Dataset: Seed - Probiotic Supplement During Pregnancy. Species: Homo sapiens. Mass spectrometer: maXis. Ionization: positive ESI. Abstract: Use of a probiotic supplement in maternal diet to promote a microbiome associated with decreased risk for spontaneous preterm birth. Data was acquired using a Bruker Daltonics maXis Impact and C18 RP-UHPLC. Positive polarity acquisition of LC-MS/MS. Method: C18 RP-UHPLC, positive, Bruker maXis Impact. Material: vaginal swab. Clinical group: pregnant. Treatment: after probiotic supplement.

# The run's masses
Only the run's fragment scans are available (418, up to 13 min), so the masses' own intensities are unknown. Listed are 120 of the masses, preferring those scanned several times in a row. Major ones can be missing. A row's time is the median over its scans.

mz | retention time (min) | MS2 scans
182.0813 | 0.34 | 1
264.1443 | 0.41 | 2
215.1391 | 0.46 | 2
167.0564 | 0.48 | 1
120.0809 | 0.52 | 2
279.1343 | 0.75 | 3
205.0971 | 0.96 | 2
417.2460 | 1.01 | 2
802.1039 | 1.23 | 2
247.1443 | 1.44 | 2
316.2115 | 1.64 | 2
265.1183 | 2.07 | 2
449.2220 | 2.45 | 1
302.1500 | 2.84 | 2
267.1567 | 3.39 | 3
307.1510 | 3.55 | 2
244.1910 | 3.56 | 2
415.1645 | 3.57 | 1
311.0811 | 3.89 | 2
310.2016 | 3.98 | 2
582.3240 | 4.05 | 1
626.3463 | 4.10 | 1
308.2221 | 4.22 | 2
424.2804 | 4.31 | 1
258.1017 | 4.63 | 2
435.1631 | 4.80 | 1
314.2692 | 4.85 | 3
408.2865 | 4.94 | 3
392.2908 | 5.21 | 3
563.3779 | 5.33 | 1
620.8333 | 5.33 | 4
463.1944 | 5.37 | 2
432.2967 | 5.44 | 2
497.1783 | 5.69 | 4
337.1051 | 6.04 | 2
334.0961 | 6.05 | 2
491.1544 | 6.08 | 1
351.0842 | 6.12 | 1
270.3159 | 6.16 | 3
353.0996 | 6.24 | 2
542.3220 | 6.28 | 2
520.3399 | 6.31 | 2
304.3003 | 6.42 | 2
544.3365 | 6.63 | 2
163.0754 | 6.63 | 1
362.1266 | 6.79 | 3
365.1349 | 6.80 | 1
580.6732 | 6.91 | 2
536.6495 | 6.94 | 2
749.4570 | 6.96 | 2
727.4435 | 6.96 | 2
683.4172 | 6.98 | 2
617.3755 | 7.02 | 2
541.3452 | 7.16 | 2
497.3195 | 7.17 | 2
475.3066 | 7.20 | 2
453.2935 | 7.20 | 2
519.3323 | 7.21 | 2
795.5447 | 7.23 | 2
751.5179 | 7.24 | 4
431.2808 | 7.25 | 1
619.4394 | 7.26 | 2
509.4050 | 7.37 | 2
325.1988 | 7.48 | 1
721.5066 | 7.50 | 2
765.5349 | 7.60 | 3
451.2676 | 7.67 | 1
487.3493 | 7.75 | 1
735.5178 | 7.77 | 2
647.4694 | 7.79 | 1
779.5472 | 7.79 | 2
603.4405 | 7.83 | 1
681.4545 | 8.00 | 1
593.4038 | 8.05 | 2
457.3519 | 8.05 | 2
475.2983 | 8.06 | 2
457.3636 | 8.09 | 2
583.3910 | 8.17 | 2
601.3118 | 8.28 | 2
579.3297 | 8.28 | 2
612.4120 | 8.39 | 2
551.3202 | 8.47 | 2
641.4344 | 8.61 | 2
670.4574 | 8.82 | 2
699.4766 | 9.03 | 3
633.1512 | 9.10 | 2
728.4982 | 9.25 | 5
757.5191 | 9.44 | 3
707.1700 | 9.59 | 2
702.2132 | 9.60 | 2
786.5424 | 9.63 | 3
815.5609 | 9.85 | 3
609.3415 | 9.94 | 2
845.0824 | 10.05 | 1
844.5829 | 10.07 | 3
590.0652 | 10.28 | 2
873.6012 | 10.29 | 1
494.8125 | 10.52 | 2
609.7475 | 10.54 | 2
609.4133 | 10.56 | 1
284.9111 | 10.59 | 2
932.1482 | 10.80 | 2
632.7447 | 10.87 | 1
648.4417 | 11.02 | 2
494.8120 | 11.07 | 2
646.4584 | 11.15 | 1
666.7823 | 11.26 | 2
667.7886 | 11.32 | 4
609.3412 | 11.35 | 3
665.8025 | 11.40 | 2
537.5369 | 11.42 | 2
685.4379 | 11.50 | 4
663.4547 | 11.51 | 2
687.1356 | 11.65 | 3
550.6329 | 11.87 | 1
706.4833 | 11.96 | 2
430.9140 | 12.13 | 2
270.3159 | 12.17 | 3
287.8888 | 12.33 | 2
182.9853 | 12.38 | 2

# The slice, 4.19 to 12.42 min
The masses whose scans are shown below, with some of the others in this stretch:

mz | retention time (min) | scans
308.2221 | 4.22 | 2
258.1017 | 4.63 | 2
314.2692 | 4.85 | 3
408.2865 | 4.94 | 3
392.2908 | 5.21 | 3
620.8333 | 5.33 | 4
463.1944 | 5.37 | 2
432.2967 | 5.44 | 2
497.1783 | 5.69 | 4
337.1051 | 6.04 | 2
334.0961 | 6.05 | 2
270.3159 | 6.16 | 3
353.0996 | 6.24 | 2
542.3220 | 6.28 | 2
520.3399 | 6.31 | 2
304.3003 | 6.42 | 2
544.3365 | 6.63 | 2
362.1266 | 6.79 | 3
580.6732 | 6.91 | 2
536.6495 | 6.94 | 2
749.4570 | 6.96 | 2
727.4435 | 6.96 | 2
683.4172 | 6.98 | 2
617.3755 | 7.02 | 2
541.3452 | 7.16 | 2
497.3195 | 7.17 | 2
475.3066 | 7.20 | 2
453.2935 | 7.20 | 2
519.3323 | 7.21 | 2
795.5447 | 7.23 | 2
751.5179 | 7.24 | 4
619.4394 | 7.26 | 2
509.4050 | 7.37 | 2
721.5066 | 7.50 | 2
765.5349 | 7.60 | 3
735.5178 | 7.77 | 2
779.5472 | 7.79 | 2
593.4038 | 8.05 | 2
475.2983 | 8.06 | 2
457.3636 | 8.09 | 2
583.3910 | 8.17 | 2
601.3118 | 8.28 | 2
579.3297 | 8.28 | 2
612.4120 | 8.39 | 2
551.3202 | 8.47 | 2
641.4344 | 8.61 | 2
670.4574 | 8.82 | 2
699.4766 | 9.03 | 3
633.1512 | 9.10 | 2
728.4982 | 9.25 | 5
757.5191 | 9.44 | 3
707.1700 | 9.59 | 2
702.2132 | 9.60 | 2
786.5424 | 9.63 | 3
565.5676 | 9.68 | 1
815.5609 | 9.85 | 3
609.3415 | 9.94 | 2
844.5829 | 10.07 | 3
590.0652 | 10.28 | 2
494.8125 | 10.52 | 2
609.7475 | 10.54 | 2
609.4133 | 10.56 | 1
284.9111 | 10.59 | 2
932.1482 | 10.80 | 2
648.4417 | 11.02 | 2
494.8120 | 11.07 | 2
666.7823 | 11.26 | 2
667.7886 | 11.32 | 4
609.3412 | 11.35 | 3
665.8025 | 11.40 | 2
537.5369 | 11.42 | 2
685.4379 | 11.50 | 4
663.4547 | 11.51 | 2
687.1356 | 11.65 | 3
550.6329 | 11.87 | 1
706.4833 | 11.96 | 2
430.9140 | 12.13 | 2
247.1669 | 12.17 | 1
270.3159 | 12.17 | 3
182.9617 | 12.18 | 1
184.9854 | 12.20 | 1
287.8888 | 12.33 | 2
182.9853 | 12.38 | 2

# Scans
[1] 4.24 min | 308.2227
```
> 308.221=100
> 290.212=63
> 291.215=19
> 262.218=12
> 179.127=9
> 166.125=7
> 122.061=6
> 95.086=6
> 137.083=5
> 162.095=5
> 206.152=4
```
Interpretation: Ion C18H30NO3+, likely [M+H]+ of C18H29NO3; structure open. This scan alone may not settle the call. Confidence 0.91.
Annotated peaks:
  308.221: C18H30NO3+ (precursor)
  290.212: C18H28NO2+ loss of H2O
  95.086: C7H11+

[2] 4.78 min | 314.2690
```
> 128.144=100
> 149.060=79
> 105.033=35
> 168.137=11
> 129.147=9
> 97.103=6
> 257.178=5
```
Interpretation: Composition C18H36NO3+; not identified further. This scan alone may not settle the call. Confidence 0.95.
Annotated peaks:
  105.033: C7H5O+

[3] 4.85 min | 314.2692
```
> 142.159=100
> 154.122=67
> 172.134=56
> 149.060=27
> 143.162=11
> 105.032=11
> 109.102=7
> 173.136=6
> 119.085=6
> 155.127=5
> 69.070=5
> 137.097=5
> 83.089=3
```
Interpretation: Composition C18H36NO3+; not identified further. Confidence 0.99.
Annotated peaks:
  172.134: C9H18NO2+
  154.122: C9H16NO+
  142.159: C9H20N+
  137.097: C9H13O+
  119.085: C9H11+
  109.102: C8H13+
  69.070: C5H9+

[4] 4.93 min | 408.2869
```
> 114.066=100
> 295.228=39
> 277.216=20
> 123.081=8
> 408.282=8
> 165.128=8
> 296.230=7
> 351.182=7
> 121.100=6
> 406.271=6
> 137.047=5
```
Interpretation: Fragments with one fitting formula: 165.128 C11H17O+, 123.081 C8H11O+, 114.066 C4H8N3O+.

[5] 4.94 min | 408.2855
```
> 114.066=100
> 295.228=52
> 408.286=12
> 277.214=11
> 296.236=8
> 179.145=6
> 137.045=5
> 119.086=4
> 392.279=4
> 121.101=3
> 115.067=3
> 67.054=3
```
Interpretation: Formula C22H37N3O4 ([M+H]+), rings plus double bonds: 6. No structure assigned.
Annotated peaks:
  408.286: C22H38N3O4+ (precursor)
  295.228: C18H31O3+
  114.066: C4H8N3O+

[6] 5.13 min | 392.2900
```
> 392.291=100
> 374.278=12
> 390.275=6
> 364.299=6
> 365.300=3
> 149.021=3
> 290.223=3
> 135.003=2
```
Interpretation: Composition C22H38N3O3+; not identified further. This scan alone may not settle the call.

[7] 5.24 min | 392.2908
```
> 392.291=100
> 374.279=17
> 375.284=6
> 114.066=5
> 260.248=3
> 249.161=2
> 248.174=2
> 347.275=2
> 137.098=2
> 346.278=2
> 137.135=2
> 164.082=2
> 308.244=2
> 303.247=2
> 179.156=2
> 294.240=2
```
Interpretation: Tentative composition C22H38N3O3+.

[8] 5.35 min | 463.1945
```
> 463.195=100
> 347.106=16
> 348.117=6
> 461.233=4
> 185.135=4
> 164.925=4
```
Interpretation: Composition C22H32NaO9+; not identified further. This scan alone may not settle the call.

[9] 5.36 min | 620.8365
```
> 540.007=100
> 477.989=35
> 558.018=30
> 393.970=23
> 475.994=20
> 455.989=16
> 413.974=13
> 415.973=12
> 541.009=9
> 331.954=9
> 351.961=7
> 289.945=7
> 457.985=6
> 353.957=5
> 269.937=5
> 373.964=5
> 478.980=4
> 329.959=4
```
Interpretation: Likely inorganic or metal-containing ion. Confidence 0.80.

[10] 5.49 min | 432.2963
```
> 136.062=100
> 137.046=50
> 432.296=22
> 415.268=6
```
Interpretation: Ion C23H38N5O3+, likely [M+H]+ of C23H37N5O3; structure open. Confidence 0.95. Class: Imidazopyrimidines.
Annotated peaks:
  432.296: C23H38N5O3+ (precursor)
  137.046: C5H5N4O+
  136.062: C5H6N5+
Structure candidates for C23H37N5O3 [M+H]+, most likely first:
  O=C(O)CCCCCCCCCCCCCCCCC(=O)Nc1ncnc2nc[nH]c12 (in silico), p=0.13
  9-(6-aminopurin-9-yl)-8-oxooctadecanoic acid, CCCCCCCCCC(C(=O)CCCCCCC(=O)O)n1cnc2c(N)ncnc21, p=0.05
  10-(6-aminopurin-9-yl)-8-oxooctadecanoic acid, CCCCCCCCC(CC(=O)CCCCCCC(=O)O)n1cnc2c(N)ncnc21, p=0.03
  something else, p=0.79

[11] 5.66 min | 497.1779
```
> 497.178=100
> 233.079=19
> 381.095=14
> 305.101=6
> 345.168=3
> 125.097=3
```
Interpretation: Tentative composition C25H30NaO9+. Confidence 0.84.
Annotated peaks:
  497.178: C25H30NaO9+ (precursor)
  381.095: C19H18NaO7+
  345.168: C18H26NaO5+
  233.079: C11H14NaO4+
  125.097: C8H13O+

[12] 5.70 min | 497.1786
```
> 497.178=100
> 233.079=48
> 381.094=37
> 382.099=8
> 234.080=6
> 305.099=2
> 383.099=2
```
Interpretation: Ion C25H30NaO9+, likely [M+Na]+ of C25H30O9; structure open. Confidence 0.92. Class: Benzene and substituted derivatives.
Annotated peaks:
  497.178: C25H30NaO9+ (precursor)
  381.094: C19H18NaO7+
  233.079: C11H14NaO4+

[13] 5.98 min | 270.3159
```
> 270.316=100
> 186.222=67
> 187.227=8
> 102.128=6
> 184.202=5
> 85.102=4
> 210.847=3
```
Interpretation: Composition C18H40N+; not identified further. Confidence 1.00. Class: Organonitrogen compounds.
Annotated peaks:
  270.316: C18H40N+ (precursor)
  186.222: C12H28N+ loss of C6H12
  102.128: C6H16N+
  85.102: C6H13+

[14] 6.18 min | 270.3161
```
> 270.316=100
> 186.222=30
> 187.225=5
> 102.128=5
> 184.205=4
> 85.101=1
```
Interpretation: Composition C18H40N+; not identified further. Confidence 1.00. Class: Organonitrogen compounds.
Annotated peaks:
  270.316: C18H40N+ (precursor)
  186.222: C12H28N+ loss of C6H12
  184.205: C12H26N+ loss of C6H14
  102.128: C6H16N+

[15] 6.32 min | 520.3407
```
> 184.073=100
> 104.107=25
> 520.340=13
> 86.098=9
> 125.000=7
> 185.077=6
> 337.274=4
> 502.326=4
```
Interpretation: Lipid: LPC 18:2 (C26H50NO7P, [M+H]+). The chain is known only by its carbons and double bonds.
Annotated peaks:
  520.340: C26H51NO7P+ (precursor)
  337.274: C21H37O3+
  184.073: C5H15NO4P+
  125.000: C2H6O4P+
  104.107: C5H14NO+

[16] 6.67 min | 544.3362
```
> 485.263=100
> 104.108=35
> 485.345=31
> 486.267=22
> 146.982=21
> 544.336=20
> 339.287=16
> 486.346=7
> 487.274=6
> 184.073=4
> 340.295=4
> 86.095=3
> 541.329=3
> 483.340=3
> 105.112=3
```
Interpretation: Ion C26H52NNaO7P+, likely [M+Na]+ of C26H52NO7P; structure open. Confidence 0.97. Class: Glycerophospholipids.
Annotated peaks:
  544.336: C26H52NNaO7P+ (precursor)
  485.263: C23H43NaO7P+ loss of C3H9N
  339.287: C19H40NaO3+
  146.982: C2H5NaO4P+
  104.108: C5H14NO+

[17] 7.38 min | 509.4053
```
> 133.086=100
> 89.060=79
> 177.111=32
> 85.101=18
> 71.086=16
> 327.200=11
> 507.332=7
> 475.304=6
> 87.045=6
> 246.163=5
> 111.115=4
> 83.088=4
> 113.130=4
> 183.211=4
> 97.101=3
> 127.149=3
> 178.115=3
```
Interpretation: Ion C27H57O8+, likely [M+H]+ of C27H56O8; structure open. Confidence 0.93. Class: Organooxygen compounds.
Annotated peaks:
  85.101: C6H13+
  71.086: C5H11+
Structure candidates for C27H56O8 [M+H]+, most likely first:
  CCCCCCCCCCCCCOCCOCCOCCOCCOCCOCCOCCO, p=0.17
  CCCCCCCCCCCC(C)OCCOCCOCCOCCOCCOCCOCCO (in silico), p=0.08
  CC(C)CCCCCCCCCCOCCOCCOCCOCCOCCOCCOCCO, p=0.04
  something else, p=0.71

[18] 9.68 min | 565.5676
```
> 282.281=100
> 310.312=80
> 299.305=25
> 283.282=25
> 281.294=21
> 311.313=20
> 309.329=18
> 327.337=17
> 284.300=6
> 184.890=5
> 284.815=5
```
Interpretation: Tentative composition C36H73N2O2+. The call may need more than this one scan.

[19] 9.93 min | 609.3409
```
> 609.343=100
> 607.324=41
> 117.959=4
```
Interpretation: Tentative composition C34H50NaO8+. This scan alone may not settle the call.

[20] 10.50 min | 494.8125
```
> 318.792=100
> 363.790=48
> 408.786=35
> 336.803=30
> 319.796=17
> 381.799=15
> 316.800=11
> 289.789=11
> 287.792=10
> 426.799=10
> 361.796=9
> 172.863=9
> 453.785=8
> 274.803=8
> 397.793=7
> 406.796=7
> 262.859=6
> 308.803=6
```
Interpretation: Likely inorganic or metal-containing ion. Confidence 0.80.

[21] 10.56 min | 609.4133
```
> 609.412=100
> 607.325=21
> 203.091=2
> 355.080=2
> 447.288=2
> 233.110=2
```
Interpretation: Likely siloxane background ion. This scan alone may not settle the call. Confidence 0.93.

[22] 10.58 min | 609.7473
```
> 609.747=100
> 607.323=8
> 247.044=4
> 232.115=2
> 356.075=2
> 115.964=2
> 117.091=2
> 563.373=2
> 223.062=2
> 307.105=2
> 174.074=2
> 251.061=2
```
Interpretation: Likely siloxane background ion. This scan alone may not settle the call. Confidence 0.90.

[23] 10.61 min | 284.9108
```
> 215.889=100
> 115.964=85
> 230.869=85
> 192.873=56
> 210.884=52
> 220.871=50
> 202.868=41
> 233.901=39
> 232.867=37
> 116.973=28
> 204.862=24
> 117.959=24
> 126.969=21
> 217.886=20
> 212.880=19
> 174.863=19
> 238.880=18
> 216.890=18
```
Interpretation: Likely inorganic or metal-containing ion. Confidence 0.80.

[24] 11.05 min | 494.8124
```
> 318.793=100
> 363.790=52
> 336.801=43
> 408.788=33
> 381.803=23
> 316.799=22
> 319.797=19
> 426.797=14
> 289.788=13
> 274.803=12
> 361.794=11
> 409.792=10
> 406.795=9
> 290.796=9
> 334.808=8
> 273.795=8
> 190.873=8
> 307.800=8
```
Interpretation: Likely inorganic or metal-containing ion. Confidence 0.80.

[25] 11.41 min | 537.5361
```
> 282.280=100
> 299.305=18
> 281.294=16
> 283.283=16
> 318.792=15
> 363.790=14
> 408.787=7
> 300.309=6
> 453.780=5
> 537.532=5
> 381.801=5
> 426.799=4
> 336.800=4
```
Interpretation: Tentatively N-[2-(hexadecanoylamino)ethyl]hexadecanamide, CCCCCCCCCCCCCCCC(=O)NCCNC(=O)CCCCCCCCCCCCCCC or a related isomer (C34H68N2O2, [M+H]+). Confidence 0.65. Class: Fatty Acyls.
Annotated peaks:
  537.532: C34H69N2O2+ (precursor)
  299.305: C18H39N2O+
  282.280: C18H36NO+
  281.294: C18H37N2+

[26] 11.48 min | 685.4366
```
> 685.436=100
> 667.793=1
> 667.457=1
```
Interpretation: Composition C42H63NaO4P+; not identified further. Another ion of the same compound would help confirm this.

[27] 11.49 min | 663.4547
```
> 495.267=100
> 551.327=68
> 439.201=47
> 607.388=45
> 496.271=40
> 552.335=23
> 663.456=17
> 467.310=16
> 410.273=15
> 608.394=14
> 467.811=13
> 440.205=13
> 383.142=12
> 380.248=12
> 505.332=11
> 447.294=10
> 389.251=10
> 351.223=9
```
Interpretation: [M+H]+ of C42H63O4P, probably Tris(2,4-di-tert-butylphenyl)phosphate, CC(C)(C)c1ccc(OP(=O)(Oc2ccc(C(C)(C)C)cc2C(C)(C)C)Oc2ccc(C(C)(C)C)cc2C(C)(C)C)c(C(C)(C)C)c1.

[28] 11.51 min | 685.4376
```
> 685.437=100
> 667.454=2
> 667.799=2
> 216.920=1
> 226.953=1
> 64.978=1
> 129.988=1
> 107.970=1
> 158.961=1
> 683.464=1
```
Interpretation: Appears at about the same time as scan 27, and together they fit one molecule, C42H63O4P, as [M+H]+ there and [M+Na]+ here. The ion is then C42H63NaO4P+.

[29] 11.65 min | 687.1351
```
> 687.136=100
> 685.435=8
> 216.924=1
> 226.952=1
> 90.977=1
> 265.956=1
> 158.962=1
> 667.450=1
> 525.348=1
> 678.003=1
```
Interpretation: Likely inorganic or metal-containing ion. This scan alone may not settle the call. Confidence 0.74.

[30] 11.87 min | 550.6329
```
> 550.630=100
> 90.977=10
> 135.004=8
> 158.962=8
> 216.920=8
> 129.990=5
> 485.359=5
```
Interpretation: Likely inorganic or metal-containing ion. Confidence 0.80.

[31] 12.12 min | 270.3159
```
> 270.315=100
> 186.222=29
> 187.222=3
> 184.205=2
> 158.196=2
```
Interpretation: Composition C18H40N+; not identified further. Confidence 1.00. Class: Organonitrogen compounds.
Annotated peaks:
  270.315: C18H40N+ (precursor)
  186.222: C12H28N+ loss of C6H12

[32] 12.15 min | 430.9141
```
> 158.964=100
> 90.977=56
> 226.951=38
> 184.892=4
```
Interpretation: Likely salt cluster ion. Confidence 0.84.

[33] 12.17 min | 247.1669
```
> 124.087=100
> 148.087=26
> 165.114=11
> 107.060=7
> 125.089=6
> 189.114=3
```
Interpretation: Tentative composition C12H19N6+. Confidence 0.74.
Annotated peaks:
  165.114: C8H13N4+ loss of C4H6N2
  148.087: C8H10N3+ loss of C4H9N3
  124.087: C6H10N3+
  107.060: C6H7N2+

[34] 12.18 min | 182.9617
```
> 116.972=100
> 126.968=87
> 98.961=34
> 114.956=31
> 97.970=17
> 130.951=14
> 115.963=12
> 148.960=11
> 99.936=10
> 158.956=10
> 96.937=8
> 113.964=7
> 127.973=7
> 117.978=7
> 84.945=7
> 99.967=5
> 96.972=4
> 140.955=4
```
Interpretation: Likely inorganic or metal-containing ion. Confidence 0.80.

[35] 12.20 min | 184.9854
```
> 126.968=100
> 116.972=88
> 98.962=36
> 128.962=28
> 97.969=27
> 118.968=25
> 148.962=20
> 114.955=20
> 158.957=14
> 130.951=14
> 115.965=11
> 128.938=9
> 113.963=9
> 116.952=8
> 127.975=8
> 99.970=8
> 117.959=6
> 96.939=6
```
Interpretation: Likely inorganic or metal-containing ion. Confidence 0.80.

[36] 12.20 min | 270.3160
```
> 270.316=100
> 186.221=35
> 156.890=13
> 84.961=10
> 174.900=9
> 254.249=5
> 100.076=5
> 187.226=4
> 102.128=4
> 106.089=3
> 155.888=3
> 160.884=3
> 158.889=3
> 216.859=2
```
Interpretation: Tentative composition C18H40N+.

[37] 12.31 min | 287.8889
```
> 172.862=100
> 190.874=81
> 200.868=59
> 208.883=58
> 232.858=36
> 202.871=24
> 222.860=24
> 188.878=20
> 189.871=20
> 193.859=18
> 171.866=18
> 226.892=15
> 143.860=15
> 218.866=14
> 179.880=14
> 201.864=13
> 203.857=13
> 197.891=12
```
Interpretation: Likely inorganic or metal-containing ion. Confidence 0.80.

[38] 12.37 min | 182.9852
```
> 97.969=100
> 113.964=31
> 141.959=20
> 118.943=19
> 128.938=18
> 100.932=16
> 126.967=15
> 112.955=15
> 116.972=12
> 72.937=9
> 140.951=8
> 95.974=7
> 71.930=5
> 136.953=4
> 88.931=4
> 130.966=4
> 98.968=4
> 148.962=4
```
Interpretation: Likely inorganic or metal-containing ion. Confidence 0.80.

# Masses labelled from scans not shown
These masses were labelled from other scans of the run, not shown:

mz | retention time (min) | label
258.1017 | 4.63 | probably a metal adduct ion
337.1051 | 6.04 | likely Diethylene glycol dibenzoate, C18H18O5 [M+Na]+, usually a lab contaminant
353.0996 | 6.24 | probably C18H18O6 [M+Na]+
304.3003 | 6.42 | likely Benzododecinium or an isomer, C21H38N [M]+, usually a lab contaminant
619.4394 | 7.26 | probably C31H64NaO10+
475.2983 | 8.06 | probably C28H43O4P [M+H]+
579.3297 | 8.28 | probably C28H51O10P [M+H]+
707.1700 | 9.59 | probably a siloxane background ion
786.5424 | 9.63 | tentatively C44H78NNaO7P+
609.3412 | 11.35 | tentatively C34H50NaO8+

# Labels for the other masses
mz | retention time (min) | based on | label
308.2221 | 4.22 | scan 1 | probably C18H29NO3 [M+H]+
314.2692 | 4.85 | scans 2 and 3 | probably C18H36NO3+
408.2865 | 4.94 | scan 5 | probably C22H37N3O4 [M+H]+
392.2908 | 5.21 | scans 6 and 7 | probably C22H38N3O3+
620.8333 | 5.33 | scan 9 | probably an inorganic or metal-containing ion
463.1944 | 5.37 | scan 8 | probably C22H32NaO9+
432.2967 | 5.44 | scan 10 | probably C23H37N5O3 [M+H]+
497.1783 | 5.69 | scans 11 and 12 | probably C25H30O9 [M+Na]+
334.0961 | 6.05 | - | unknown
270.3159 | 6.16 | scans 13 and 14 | C18H40N+
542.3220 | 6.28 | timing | probably [M+Na]+ of the molecule that gives 520.3399 (LPC 18:2)
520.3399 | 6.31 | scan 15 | LPC 18:2, C26H50NO7P [M+H]+
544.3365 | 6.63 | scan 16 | probably C26H52NO7P [M+Na]+
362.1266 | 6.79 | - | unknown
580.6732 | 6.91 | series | likely a PEG-type polymer or detergent, in a series 44.026 Da apart in neutral mass
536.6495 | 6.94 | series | likely a PEG-type polymer or detergent, in a series 44.026 Da apart in neutral mass
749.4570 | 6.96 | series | likely a PEG-type polymer or detergent, in a series 44.026 Da apart in neutral mass
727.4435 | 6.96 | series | likely a PEG-type polymer or detergent, in a series 44.026 Da apart in neutral mass
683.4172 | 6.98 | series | likely a PEG-type polymer or detergent, in a series 44.026 Da apart in neutral mass
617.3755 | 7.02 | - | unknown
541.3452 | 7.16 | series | likely a PEG-type polymer or detergent, in a series 44.026 Da apart in neutral mass
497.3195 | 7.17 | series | likely a PEG-type polymer or detergent, in a series 44.026 Da apart in neutral mass
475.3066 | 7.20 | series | likely a PEG-type polymer or detergent, in a series 44.026 Da apart in neutral mass
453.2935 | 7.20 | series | likely a PEG-type polymer or detergent, in a series 44.026 Da apart in neutral mass
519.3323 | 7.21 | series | likely a PEG-type polymer or detergent, in a series 44.026 Da apart in neutral mass
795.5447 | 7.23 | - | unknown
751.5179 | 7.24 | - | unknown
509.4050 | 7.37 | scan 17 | probably C27H56O8 [M+H]+
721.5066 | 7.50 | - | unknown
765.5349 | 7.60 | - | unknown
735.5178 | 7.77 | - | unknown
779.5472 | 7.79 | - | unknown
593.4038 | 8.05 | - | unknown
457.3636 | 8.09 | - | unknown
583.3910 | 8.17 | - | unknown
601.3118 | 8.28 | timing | probably [M+Na]+ of the molecule that gives 579.3297 (C28H51O10P)
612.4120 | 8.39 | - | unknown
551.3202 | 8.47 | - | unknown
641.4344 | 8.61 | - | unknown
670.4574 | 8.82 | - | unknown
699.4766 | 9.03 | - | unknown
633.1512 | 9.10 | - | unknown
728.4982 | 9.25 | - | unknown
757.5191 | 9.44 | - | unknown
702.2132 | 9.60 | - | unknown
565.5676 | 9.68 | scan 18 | tentatively C36H73N2O2+
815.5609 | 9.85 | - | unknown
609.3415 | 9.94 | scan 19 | tentatively C34H50NaO8+
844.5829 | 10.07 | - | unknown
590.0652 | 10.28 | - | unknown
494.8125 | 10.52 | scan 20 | probably an inorganic or metal-containing ion
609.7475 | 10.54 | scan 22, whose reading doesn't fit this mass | unknown
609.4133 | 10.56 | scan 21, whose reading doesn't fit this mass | unknown
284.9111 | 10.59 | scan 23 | probably an inorganic or metal-containing ion
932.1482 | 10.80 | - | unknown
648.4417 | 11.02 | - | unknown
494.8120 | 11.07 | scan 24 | probably an inorganic or metal-containing ion
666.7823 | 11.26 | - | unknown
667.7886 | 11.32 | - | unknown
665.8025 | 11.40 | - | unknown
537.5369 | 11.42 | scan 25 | tentatively N-[2-(hexadecanoylamino)ethyl]hexadecanamide or an isomer, C34H68N2O2 [M+H]+, usually a lab contaminant
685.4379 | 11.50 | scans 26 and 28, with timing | probably [M+Na]+ of the molecule that gives 663.4547 (likely Tris(2,4-di-tert-butylphenyl)phosphate), usually a lab contaminant
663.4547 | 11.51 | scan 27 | likely Tris(2,4-di-tert-butylphenyl)phosphate, C42H63O4P [M+H]+, usually a lab contaminant
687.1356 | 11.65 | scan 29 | probably an inorganic or metal-containing ion
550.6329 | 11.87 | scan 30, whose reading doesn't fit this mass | unknown
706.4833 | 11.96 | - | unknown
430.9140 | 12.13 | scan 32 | probably a salt cluster ion
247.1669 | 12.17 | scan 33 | tentatively C12H19N6+
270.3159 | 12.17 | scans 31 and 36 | C18H40N+
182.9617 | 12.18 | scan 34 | probably an inorganic or metal-containing ion
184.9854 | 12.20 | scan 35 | probably an inorganic or metal-containing ion
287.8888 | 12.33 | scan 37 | probably an inorganic or metal-containing ion
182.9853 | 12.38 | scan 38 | probably an inorganic or metal-containing ion

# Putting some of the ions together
- At 6.31 min, 2 masses probably come from one molecule, LPC 18:2 (C26H50NO7P): 520.3399 [M+H]+ and 542.3220 [M+Na]+.
- At 8.28 min, 2 masses probably come from one molecule, C28H51O10P: 579.3297 [M+H]+ and 601.3118 [M+Na]+.
- At 11.51 min, 2 masses probably come from one molecule, likely Tris(2,4-di-tert-butylphenyl)phosphate (C42H63O4P), usually a lab contaminant: 663.4547 [M+H]+ and 685.4379 [M+Na]+.